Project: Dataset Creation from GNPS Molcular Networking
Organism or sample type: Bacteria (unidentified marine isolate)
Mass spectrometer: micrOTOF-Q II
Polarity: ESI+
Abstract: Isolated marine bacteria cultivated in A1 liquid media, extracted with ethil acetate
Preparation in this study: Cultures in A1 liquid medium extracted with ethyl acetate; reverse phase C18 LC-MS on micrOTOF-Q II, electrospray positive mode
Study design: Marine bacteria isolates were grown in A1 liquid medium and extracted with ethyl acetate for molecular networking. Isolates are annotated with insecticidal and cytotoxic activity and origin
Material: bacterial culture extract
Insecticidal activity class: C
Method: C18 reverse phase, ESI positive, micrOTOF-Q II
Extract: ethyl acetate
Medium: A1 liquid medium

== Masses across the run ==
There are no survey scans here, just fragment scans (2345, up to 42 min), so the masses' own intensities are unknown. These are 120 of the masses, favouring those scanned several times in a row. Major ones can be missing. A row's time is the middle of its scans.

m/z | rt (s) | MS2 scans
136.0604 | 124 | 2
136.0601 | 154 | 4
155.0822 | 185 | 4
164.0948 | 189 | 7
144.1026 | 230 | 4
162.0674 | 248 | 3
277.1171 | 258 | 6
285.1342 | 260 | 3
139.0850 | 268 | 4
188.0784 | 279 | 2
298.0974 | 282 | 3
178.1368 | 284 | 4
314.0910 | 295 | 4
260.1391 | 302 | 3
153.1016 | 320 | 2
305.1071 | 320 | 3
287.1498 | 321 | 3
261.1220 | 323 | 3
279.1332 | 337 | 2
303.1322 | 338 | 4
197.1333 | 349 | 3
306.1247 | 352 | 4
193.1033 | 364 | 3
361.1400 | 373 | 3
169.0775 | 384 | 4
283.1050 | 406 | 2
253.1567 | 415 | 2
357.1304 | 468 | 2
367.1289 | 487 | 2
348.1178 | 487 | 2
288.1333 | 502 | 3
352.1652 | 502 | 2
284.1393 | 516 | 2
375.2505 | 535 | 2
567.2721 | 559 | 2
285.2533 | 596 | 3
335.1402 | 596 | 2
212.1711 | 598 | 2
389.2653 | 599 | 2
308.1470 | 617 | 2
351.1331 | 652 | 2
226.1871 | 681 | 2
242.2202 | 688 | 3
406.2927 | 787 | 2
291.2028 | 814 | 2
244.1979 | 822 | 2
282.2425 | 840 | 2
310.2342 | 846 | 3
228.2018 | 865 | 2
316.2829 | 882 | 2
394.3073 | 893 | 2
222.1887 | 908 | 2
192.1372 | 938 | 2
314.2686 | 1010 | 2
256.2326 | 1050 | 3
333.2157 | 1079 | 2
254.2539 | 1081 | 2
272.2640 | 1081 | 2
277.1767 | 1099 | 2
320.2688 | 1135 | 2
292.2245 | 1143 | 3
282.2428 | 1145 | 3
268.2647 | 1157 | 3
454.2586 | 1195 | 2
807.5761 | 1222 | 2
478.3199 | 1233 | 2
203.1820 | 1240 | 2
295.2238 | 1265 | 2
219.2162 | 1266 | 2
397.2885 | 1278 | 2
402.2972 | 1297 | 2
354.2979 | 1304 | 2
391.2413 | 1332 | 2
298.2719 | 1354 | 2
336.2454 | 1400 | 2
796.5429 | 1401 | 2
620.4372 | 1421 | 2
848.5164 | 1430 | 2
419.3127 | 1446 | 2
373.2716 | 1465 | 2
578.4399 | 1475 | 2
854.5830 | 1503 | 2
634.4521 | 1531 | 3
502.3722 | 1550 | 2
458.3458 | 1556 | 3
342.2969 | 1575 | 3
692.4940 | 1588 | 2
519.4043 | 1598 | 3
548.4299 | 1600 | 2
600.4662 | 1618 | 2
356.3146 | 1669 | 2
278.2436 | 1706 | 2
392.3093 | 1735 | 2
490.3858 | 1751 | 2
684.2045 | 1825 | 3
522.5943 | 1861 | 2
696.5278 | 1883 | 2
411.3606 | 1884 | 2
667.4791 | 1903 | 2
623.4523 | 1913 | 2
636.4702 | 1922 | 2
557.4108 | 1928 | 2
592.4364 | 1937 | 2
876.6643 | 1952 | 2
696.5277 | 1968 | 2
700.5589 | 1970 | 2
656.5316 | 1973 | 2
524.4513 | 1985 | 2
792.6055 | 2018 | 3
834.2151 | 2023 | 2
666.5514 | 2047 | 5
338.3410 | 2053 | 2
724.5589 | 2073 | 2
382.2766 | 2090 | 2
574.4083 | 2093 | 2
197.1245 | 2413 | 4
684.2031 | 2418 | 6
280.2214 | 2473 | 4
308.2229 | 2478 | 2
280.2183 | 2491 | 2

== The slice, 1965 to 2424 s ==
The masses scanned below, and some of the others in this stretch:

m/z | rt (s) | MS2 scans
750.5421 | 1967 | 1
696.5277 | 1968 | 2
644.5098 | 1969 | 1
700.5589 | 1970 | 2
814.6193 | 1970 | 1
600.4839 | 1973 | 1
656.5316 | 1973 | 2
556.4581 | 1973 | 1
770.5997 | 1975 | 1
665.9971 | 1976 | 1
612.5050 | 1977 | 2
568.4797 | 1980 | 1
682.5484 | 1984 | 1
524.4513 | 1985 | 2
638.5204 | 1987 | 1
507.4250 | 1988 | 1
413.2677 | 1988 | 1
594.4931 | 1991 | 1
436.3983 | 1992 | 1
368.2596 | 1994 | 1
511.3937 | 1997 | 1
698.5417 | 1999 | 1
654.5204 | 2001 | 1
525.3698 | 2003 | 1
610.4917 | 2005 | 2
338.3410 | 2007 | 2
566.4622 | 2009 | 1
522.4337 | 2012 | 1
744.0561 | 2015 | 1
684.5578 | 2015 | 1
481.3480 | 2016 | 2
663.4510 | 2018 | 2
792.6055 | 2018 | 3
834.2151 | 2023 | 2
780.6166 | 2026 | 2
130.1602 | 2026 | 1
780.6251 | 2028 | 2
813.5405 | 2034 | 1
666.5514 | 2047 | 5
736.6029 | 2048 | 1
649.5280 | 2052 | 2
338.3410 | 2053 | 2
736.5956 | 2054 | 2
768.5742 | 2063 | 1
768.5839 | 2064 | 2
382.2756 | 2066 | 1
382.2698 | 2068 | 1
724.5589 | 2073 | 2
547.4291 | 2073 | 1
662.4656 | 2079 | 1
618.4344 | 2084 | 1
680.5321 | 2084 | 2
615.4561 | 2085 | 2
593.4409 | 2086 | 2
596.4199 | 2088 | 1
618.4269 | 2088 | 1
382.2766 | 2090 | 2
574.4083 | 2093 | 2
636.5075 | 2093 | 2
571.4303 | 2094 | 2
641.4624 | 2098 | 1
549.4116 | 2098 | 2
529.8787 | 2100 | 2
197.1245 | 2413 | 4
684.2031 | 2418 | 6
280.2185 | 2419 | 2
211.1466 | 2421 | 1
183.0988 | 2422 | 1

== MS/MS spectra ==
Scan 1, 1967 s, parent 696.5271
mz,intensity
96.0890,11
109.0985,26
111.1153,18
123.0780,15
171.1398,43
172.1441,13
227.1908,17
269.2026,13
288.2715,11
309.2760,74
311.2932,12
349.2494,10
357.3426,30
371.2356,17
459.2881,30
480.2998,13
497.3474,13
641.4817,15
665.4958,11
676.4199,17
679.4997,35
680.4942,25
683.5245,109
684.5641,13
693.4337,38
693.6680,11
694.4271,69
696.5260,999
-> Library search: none. No formula scored well. Losses from the precursor: NH3 to 679.4997. By mass alone: 111.1153 C8H15+.

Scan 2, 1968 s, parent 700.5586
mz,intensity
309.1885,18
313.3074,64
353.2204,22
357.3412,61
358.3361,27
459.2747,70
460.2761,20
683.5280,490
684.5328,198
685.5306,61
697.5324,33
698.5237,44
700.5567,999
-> Likely formula C36H74O11 ([M+NH4]+, ion C36H78NO11+).
Chance of each structure for C36H74O11 [M+NH4]+: CCCCCCCCCCCCCCCCOCCOCCOCCOCCOCCOCCOCCOCCOCCOCCO (0.48) | not listed (0.52)
Peak formulas, by exact mass: 313.3074 C20H41O2+ | 459.2747 C20H43O11+ | 683.5280 C36H75O11+ (NH3 lost) | 700.5567 C36H78NO11+ precursor

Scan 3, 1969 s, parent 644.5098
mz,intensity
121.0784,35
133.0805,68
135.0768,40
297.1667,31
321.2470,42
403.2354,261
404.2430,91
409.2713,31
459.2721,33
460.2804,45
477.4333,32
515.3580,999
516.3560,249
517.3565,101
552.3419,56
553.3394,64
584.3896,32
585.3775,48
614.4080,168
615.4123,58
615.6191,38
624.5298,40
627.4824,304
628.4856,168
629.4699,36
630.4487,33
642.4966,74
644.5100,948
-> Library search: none. Tentative formulas, best first: C36H70NO8+ 0.59. Top candidate: [M+NH4]+ of C36H66O8. If C36H70NO8+: peaks explained: 627.4824 C36H67O8+, 516.3560 C27H50NO8+, 515.3580 C28H51O8+, 403.2354 C20H35O8+. Losses from the precursor: NH3 to 627.4824.

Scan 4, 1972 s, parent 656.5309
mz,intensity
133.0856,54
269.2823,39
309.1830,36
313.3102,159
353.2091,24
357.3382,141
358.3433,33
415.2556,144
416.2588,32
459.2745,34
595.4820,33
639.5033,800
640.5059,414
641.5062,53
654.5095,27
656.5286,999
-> [M+NH4]+ of C34H70O10; a weak lead is CCCCCCCCCCCCCCCCOCCOCCOCCOCCOCCOCCOCCOCCOCCO or something close to it. Class: Organooxygen compounds.
Peak formulas, by exact mass: 269.2823 C18H37O+ | 313.3102 C20H41O2+ | 415.2556 C18H39O10+ | 595.4820 C32H67O9+ (C2H7NO lost) | 639.5033 C34H71O10+ (NH3 lost) | 656.5286 C34H74NO10+ precursor

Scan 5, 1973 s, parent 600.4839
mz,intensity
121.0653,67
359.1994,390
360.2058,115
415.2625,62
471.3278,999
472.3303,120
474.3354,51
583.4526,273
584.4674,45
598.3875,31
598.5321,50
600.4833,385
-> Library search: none. Tentative formulas, best first: C41H62NO2+ 0.09. Losses from the precursor: NH3 to 583.4526.

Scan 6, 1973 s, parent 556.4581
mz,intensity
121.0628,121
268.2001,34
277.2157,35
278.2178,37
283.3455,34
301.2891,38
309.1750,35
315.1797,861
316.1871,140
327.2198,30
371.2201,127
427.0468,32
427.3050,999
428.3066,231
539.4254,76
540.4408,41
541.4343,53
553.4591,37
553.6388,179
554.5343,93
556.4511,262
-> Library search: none. Tentative formulas, best first: C32H62NO6+ 0.38.

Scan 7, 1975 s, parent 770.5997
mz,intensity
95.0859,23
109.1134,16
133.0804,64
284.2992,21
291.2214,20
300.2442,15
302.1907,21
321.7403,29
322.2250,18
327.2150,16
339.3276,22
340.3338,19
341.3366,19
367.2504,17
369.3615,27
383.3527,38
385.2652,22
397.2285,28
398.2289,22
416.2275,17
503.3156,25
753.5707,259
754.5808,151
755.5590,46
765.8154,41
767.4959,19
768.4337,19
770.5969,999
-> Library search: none. No formula scored well. Losses from the precursor: NH3 to 753.5707. By mass alone: 95.0859 C7H11+.

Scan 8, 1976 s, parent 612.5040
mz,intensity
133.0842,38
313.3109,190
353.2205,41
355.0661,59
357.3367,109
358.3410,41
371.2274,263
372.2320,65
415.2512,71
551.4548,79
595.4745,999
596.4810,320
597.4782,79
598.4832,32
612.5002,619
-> [M+NH4]+ of C32H66O9; a weak lead is CCCCCCCCCCCCCCCCOCCOCCOCCOCCOCCOCCOCCOCCO or something close to it. Class: Organooxygen compounds.
Peak formulas, by exact mass: 313.3109 C20H41O2+ | 371.2274 C16H35O9+ | 551.4548 C30H63O8+ (C2H7NO lost) | 595.4745 C32H67O9+ (NH3 lost) | 612.5002 C32H70NO9+ precursor

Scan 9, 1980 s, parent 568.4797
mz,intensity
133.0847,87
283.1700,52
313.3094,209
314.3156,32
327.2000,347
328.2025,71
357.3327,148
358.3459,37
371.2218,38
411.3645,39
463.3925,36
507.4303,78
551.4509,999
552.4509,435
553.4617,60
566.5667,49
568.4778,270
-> Ion formula C30H66NO8+; adduct and structure open. Class: Organooxygen compounds.
Peak formulas, by exact mass: 327.2000 C14H31O8+ | 551.4509 C30H63O8+ (NH3 lost) | 552.4509 C29H62NO8+ (CH4 lost) | 568.4778 C30H66NO8+ precursor

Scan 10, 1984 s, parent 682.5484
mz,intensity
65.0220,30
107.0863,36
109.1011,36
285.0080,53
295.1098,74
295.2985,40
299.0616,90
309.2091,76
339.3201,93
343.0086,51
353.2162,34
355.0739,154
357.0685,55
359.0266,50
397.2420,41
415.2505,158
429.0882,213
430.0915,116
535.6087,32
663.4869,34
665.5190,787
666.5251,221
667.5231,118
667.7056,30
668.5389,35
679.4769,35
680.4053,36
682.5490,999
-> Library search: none. Tentative formulas, best first: C36H76NO10+ 0.34. Losses from the precursor: NH3 to 665.5190.

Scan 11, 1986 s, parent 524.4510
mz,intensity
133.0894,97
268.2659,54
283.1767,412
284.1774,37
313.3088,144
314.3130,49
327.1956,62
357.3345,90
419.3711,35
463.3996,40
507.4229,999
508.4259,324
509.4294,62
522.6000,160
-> [M+NH4]+ of C28H58O7; a weak lead is CCCCCCCCCCCCCCCCOCCOCCOCCOCCOCCOCCO or something close to it.

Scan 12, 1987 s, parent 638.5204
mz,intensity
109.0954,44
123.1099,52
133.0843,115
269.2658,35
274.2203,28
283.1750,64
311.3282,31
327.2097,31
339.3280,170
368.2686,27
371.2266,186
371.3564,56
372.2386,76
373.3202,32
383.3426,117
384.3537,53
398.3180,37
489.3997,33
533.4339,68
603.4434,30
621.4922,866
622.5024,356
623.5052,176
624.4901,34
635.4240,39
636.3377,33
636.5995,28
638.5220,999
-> Likely formula C34H68O9 ([M+NH4]+, ion C34H72NO9+).
Chance of each structure for C34H68O9 [M+NH4]+: CCCCCCCCC=CCCCCCCCCOCCOCCOCCOCCOCCOCCOCCOCCO (0.40) | not listed (0.60)
Peak formulas, by exact mass: 283.1750 C12H27O7+ | 339.3280 C22H43O2+ | 371.2266 C16H35O9+ | 533.4339 C30H61O7+ | 621.4922 C34H69O9+ (NH3 lost) | 638.5220 C34H72NO9+ precursor

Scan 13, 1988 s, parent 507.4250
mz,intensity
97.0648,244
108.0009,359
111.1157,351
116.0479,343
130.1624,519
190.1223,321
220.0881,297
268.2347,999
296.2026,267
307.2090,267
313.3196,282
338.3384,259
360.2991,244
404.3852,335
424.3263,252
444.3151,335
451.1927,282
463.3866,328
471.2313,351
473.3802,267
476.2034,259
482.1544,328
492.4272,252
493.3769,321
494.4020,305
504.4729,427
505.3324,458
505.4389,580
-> Appears at about the same time as scan 11, and together they fit one molecule, C28H58O7, as [M+NH4]+ there and [M+H]+ here. So this ion is probably C28H59O7+.

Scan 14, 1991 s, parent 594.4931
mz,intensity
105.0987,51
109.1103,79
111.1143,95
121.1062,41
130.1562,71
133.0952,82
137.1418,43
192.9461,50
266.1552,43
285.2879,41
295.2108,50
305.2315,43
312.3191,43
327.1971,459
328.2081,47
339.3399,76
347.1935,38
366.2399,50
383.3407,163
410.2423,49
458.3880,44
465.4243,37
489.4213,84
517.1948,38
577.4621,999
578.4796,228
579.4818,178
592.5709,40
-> [M+NH4]+ of C32H64O8; a weak lead is CCCCCCCCC=CCCCCCCCCOCCOCCOCCOCCOCCOCCOCCO or something close to it. A better scan would help confirm this.
Peak formulas, by exact mass: 295.2108 C14H31O6+ | 305.2315 C16H33O5+ | 327.1971 C14H31O8+ | 577.4621 C32H65O8+ (NH3 lost)

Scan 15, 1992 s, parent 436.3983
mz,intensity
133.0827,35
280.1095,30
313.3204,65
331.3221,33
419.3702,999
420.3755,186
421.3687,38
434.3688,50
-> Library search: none. Tentative formulas, best first: C31H50N+ 0.26. Losses from the precursor: NH3 to 419.3702.

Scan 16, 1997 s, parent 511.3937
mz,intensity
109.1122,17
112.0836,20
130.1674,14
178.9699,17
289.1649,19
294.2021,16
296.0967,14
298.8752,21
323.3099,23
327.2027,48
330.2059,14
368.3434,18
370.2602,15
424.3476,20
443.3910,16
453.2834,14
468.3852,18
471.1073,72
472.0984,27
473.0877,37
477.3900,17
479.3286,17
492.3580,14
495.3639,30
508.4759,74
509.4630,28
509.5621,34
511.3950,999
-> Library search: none. No formula scored well. Losses from the precursor: HNCO to 468.3852.

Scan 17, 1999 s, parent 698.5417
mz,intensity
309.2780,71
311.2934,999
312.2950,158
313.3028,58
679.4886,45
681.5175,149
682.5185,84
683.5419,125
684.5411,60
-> [M+NH4]+ of C36H72O11; a weak lead is CCCCCCCCCCCCCCCCCC(=O)OCCOCCOCCOCCOCCOCCOCCOCCOCCO or something close to it. Class: Fatty Acyls.
Peak formulas, by exact mass: 309.2780 C20H37O2+ | 311.2934 C20H39O2+ | 681.5175 C36H73O11+ (NH3 lost)

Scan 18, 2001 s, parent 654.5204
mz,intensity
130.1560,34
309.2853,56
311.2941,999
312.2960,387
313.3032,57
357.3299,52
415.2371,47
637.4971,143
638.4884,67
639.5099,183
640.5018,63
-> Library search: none. Tentative formulas, best first: C40H68N3O4+ 0.29.

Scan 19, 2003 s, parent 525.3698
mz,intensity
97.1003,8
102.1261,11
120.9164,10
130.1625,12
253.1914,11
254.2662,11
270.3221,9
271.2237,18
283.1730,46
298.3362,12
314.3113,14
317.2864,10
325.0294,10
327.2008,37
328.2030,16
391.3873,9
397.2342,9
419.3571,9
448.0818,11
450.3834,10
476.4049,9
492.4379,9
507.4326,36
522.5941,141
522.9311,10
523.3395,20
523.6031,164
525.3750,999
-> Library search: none. No formula scored well. By mass alone: 102.1261 C6H16N+, 97.1003 C7H13+.

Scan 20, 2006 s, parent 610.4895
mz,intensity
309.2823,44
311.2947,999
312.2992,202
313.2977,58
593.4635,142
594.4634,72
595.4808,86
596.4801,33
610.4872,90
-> [M+NH4]+ of C32H64O9; a weak lead is CCCCCCCCCCCCCCCCCC(=O)OCCOCCOCCOCCOCCOCCOCCO or something close to it. Class: Fatty Acyls.
Peak formulas, by exact mass: 311.2947 C20H39O2+ | 593.4635 C32H65O9+ (NH3 lost) | 610.4872 C32H68NO9+ precursor

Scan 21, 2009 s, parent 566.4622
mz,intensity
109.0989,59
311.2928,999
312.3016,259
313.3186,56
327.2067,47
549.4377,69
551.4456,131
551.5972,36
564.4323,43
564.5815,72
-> [M+NH4]+ of C30H60O8; a weak lead is CCCCCCCCCCCCCCCCCC(=O)OCCOCCOCCOCCOCCOCCO or something close to it. Class: Fatty Acyls.
Peak formulas, by exact mass: 109.0989 C8H13+ | 311.2928 C20H39O2+ | 549.4377 C30H61O8+ (NH3 lost)

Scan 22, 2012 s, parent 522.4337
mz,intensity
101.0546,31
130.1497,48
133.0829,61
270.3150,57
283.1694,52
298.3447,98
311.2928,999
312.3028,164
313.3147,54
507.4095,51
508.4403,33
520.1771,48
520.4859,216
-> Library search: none. Tentative formulas, best first: C35H56NO2+ 0.29.

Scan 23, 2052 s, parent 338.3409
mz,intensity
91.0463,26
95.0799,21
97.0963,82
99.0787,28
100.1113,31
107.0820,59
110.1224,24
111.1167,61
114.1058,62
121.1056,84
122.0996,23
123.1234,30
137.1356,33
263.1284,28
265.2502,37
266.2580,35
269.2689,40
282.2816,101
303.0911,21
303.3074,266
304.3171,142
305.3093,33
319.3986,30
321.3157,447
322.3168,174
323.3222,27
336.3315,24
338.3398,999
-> Best ion formula, uncertain: C22H44NO+.

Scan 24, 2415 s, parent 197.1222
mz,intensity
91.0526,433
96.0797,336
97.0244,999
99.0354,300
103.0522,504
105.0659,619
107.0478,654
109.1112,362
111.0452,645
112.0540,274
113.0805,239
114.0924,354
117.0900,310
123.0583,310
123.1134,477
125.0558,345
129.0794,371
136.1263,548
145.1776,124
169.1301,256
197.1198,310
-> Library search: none. No formula scored well.

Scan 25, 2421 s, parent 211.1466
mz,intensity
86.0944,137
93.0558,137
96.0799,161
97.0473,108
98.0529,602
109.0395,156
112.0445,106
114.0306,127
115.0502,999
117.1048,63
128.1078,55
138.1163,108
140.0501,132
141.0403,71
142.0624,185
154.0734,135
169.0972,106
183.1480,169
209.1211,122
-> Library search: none. No formula scored well. Losses from the precursor: C3H6 to 169.0972.

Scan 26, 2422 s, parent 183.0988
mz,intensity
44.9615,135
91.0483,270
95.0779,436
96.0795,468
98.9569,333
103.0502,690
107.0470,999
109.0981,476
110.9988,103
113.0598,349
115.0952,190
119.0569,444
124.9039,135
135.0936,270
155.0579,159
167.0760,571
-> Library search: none. No formula scored well. Losses from the precursor: CH4S to 135.0936, C2H2O3 to 109.0981.

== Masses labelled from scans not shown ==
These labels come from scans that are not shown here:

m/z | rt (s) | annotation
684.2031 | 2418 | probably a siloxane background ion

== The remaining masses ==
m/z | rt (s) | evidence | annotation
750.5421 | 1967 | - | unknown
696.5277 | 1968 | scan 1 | unknown
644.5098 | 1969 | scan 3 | unknown
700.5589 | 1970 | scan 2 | probably C36H74O11 [M+NH4]+, in a PEG-type series, so probably a contaminant
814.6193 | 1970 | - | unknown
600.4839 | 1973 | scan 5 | unknown
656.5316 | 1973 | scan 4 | tentatively CCCCCCCCCCCCCCCCOCCOCCOCCOCCOCCOCCOCCOCCOCCO or an isomer, C34H70O10 [M+NH4]+, usually a lab contaminant
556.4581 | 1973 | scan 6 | unknown
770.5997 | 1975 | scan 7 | unknown
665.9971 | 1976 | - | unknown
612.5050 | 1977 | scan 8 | tentatively CCCCCCCCCCCCCCCCOCCOCCOCCOCCOCCOCCOCCOCCO or an isomer, C32H66O9 [M+NH4]+, usually a lab contaminant
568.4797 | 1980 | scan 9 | C30H66NO8+, in a PEG-type series, so probably a contaminant
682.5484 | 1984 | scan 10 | unknown
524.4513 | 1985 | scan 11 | tentatively CCCCCCCCCCCCCCCCOCCOCCOCCOCCOCCOCCO or an isomer, C28H58O7 [M+NH4]+, usually a lab contaminant
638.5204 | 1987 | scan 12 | probably C34H68O9 [M+NH4]+
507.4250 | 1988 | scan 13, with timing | probably [M+H]+ of the molecule that gives 524.4513 (tentatively CCCCCCCCCCCCCCCCOCCOCCOCCOCCOCCOCCO or an isomer), usually a lab contaminant
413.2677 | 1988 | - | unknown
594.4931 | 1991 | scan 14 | tentatively CCCCCCCCC=CCCCCCCCCOCCOCCOCCOCCOCCOCCOCCO or an isomer, C32H64O8 [M+NH4]+, usually a lab contaminant
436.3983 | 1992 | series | probably a PEG-type polymer or detergent, one of a series with steps of C2H4O
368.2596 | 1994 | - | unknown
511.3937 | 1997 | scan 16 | unknown
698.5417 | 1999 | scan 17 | tentatively CCCCCCCCCCCCCCCCCC(=O)OCCOCCOCCOCCOCCOCCOCCOCCOCCO or an isomer, C36H72O11 [M+NH4]+, usually a lab contaminant
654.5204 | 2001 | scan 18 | unknown
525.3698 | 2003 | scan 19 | unknown
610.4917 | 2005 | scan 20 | tentatively CCCCCCCCCCCCCCCCCC(=O)OCCOCCOCCOCCOCCOCCOCCO or an isomer, C32H64O9 [M+NH4]+, usually a lab contaminant
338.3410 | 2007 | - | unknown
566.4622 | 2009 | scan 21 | tentatively CCCCCCCCCCCCCCCCCC(=O)OCCOCCOCCOCCOCCOCCO or an isomer, C30H60O8 [M+NH4]+, usually a lab contaminant
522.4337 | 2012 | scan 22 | unknown
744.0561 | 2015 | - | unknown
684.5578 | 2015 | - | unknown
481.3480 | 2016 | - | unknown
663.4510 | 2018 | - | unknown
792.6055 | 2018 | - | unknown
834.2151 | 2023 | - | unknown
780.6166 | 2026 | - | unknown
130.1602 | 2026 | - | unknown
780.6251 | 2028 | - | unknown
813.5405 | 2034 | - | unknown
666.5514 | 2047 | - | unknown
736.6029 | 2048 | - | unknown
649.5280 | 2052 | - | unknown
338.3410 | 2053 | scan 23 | tentatively C22H44NO+
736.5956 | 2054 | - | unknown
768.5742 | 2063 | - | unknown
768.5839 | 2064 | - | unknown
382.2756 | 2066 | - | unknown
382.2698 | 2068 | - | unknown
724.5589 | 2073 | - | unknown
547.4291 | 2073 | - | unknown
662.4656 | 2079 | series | probably a PEG-type polymer or detergent, one of a series with steps of C2H4O
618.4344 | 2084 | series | probably a PEG-type polymer or detergent, one of a series with steps of C2H4O
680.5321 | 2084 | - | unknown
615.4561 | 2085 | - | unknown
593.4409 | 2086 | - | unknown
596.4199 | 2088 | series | probably a PEG-type polymer or detergent, one of a series with steps of C2H4O
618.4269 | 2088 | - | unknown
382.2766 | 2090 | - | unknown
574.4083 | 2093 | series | probably a PEG-type polymer or detergent, one of a series with steps of C2H4O
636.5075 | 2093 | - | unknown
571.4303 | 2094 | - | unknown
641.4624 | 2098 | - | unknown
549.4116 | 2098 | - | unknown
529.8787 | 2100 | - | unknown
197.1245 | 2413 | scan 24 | unknown
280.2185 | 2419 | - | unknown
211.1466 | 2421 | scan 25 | unknown
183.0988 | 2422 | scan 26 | unknown

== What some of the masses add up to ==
- At 1985 s, 2 masses probably come from one molecule, tentatively CCCCCCCCCCCCCCCCOCCOCCOCCOCCOCCOCCO or an isomer (C28H58O7), usually a lab contaminant: 524.4513 [M+NH4]+ and 507.4250 [M+H]+.